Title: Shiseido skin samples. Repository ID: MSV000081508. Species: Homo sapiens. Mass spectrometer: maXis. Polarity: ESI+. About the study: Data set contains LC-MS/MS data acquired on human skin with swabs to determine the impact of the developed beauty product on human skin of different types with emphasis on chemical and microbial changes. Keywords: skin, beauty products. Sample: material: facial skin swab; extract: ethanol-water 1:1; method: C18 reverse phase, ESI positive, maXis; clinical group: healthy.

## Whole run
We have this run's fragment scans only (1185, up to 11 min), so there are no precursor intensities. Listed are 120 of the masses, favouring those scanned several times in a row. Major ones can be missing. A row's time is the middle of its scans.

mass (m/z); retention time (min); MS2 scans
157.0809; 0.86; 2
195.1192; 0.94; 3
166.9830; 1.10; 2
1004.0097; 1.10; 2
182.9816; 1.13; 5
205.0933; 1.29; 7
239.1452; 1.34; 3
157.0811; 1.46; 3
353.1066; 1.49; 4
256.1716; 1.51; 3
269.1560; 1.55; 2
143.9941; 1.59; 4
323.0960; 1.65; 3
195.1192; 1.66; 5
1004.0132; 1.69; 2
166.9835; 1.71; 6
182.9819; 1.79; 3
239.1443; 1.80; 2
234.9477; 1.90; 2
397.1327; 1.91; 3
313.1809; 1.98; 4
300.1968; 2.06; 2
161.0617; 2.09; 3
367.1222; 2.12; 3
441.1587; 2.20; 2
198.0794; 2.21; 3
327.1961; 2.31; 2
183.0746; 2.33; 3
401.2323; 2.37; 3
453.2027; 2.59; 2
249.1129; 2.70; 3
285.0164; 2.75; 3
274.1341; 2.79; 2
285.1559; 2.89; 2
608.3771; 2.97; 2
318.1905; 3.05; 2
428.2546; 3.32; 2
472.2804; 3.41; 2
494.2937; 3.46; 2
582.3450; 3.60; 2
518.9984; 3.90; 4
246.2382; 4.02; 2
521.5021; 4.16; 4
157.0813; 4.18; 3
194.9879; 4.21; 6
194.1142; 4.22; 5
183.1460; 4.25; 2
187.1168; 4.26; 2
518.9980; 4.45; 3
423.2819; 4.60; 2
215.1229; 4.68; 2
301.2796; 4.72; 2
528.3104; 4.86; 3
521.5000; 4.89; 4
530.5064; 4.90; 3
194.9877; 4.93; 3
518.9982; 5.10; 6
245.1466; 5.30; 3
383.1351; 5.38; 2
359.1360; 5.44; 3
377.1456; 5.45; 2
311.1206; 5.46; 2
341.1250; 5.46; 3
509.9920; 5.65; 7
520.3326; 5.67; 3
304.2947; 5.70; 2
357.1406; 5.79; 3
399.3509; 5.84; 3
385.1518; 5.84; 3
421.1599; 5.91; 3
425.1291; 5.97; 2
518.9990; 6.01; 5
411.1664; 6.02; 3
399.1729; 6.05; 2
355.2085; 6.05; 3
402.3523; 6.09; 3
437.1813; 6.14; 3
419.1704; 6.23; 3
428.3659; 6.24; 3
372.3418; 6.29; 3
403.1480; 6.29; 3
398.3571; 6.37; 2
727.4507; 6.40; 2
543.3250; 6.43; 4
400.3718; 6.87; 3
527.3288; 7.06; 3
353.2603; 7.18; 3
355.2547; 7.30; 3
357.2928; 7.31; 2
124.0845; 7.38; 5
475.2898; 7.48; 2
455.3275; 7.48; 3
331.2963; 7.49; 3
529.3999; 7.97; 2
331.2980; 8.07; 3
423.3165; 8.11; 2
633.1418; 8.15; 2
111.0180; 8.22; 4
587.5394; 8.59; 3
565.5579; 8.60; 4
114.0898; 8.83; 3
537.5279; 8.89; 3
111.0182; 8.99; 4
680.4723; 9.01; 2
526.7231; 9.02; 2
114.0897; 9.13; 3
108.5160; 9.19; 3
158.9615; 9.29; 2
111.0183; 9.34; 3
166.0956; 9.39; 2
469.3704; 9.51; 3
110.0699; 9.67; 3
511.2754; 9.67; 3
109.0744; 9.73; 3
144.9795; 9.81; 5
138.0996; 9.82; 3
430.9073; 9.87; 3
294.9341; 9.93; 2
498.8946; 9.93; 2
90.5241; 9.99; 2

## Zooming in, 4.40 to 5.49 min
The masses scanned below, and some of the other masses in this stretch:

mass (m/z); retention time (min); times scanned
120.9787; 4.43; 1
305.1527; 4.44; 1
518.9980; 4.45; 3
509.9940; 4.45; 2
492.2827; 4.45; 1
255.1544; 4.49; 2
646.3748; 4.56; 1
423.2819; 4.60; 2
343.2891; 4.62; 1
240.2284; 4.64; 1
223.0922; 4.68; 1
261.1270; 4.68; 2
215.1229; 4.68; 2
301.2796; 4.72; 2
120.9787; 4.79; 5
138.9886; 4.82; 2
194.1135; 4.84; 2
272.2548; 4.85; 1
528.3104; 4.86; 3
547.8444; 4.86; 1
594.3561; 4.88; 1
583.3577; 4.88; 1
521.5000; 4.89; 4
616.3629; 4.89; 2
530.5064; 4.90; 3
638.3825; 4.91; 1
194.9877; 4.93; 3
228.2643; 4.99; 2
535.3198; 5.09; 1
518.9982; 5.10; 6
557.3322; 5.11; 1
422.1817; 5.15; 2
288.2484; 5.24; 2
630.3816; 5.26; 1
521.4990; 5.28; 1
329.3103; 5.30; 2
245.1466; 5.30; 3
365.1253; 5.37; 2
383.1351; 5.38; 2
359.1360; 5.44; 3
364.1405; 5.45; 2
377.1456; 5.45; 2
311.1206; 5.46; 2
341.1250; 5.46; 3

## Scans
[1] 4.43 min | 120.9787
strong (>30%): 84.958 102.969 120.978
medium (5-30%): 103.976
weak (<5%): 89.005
Reads as inorganic or metal-containing ion. A better scan would help confirm this.

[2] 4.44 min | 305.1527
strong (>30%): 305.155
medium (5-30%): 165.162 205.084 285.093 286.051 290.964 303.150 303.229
Ion formula probably C19H22NaO2+. Another ion of the same compound would help confirm this.

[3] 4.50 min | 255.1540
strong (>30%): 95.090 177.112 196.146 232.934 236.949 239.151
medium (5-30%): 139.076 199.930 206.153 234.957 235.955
Ion formula probably C12H24NaO4+. A better scan would help confirm this. Some main peaks are unassigned, so the spectrum may be mixed.

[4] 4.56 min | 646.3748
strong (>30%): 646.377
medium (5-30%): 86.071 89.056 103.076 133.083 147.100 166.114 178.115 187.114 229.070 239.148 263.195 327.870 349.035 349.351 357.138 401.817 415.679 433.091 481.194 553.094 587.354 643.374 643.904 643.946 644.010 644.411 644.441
Ion formula probably C32H56NO12+. This spectrum alone may not be enough to confirm it.

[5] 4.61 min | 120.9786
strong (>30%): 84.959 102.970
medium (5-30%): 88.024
Reads as inorganic or metal-containing ion. A better scan would help confirm this.

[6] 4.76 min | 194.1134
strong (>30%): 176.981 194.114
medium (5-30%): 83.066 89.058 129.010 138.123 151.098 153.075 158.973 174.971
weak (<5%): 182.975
Reads as inorganic or metal-containing ion. A better scan would help confirm this.

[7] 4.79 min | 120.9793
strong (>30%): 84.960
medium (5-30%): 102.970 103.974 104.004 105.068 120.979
Reads as inorganic or metal-containing ion. A better scan would help confirm this.

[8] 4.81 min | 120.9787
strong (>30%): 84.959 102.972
Reads as inorganic or metal-containing ion. A better scan would help confirm this.

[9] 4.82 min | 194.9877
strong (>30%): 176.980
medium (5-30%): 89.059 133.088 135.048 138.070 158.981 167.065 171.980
Ion formula probably C6H4NaO6+. A better scan would help confirm this.

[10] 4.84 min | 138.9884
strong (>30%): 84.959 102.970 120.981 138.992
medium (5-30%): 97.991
Reads as inorganic or metal-containing ion. A better scan would help confirm this.

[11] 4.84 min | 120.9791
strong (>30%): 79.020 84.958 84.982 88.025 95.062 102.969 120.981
Reads as inorganic or metal-containing ion. A better scan would help confirm this.

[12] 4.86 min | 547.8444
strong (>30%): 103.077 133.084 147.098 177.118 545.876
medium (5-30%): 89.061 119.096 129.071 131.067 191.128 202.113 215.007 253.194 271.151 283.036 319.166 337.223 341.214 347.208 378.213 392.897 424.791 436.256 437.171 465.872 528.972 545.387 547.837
Fragments with one fitting formula: 103.077 C5H11O2+, 89.061 C4H9O2+.

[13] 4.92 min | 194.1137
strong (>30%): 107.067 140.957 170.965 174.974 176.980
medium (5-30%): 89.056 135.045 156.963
Reads as inorganic or metal-containing ion. A better scan would help confirm this.

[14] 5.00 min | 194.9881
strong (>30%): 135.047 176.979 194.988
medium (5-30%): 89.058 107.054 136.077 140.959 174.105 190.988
Neutral losses: H2O to 176.979.

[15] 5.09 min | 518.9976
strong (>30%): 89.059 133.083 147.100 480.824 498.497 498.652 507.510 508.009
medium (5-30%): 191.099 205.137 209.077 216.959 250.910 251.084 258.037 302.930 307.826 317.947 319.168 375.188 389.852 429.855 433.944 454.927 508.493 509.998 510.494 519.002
Fragments with one fitting formula: 89.059 C4H9O2+.

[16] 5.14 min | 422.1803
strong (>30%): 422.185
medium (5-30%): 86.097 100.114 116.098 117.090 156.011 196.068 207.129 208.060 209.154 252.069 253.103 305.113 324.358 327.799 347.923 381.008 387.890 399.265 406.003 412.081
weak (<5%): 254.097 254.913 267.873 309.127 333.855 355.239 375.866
Fragments with one fitting formula: 100.114 C6H14N+, 86.097 C5H12N+.

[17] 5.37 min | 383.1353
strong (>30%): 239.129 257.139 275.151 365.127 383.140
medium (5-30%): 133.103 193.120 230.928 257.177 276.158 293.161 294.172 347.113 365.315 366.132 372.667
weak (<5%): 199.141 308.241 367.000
Neutral losses: H2O to 365.127, 2 H2O to 347.113.

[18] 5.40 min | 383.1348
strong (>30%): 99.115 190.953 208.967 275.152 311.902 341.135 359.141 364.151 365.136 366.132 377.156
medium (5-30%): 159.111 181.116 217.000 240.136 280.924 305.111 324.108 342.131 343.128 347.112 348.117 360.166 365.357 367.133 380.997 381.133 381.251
Neutral losses: 2 H2O to 347.112. Fragments with one fitting formula: 99.115 C7H15+.

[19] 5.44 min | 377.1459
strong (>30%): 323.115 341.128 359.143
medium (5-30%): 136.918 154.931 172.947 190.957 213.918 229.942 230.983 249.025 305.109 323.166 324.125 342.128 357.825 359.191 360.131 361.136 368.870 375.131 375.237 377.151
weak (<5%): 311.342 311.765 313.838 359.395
Ion formula probably C22H21N2O4+. A better scan would help confirm this.
Peak assignments:
305.109: C22H13N2+
324.125: C19H18NO4+ (C3H3N lost)
341.128: C22H17N2O2+ (2 H2O lost)
359.143: C22H19N2O3+ (H2O lost)
377.151: precursor
Candidates for C22H20N2O4 [M+H]+, with the chance of each:
2,5-bis(4-methylanilino)terephthalic acid, Cc1ccc(Nc2cc(C(=O)O)c(Nc3ccc(C)cc3)cc2C(=O)O)cc1 (0.24)
2,5-bis(2-methylanilino)terephthalic acid, Cc1ccccc1Nc1cc(C(=O)O)c(Nc2ccccc2C)cc1C(=O)O (0.06)
something else (0.70)

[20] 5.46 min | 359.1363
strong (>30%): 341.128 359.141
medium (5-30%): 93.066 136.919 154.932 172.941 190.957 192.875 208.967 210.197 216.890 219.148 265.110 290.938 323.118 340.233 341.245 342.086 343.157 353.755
Ranked ion formulas (unconfirmed): C17H19N4O5+, score 0.17. Neutral losses: H2O to 341.128, 2 H2O to 323.118.

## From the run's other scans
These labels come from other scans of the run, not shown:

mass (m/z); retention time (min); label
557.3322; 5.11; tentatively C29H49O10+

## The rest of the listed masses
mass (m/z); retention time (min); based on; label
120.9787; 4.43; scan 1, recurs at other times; probably an inorganic or metal-containing ion (perhaps background, or a peak's tail)
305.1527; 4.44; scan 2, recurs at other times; tentatively C19H22NaO2+ (perhaps background, or a peak's tail)
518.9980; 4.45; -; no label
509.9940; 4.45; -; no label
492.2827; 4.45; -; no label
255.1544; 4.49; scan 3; tentatively C12H24NaO4+ (the spectrum may be mixed)
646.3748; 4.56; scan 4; tentatively C32H56NO12+
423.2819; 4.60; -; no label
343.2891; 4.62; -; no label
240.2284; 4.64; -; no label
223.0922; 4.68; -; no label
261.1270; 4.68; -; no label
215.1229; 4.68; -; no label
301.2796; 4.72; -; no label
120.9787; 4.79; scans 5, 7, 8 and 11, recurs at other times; probably an inorganic or metal-containing ion (perhaps background, or a peak's tail)
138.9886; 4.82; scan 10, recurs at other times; probably an inorganic or metal-containing ion (perhaps background, or a peak's tail)
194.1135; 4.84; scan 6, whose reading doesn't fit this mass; no label
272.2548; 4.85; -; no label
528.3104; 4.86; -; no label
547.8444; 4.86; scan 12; no label
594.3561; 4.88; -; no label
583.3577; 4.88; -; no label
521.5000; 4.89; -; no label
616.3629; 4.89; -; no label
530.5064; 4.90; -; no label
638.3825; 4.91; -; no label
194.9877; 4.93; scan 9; tentatively C6H4NaO6+
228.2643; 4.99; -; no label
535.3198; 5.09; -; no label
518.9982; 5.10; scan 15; no label
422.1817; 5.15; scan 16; no label
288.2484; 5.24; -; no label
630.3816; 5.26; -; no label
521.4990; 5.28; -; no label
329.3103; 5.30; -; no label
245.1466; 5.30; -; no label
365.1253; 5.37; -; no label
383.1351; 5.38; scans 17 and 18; no label
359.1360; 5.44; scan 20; no label
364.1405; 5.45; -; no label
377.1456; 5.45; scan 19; tentatively C22H21N2O4+
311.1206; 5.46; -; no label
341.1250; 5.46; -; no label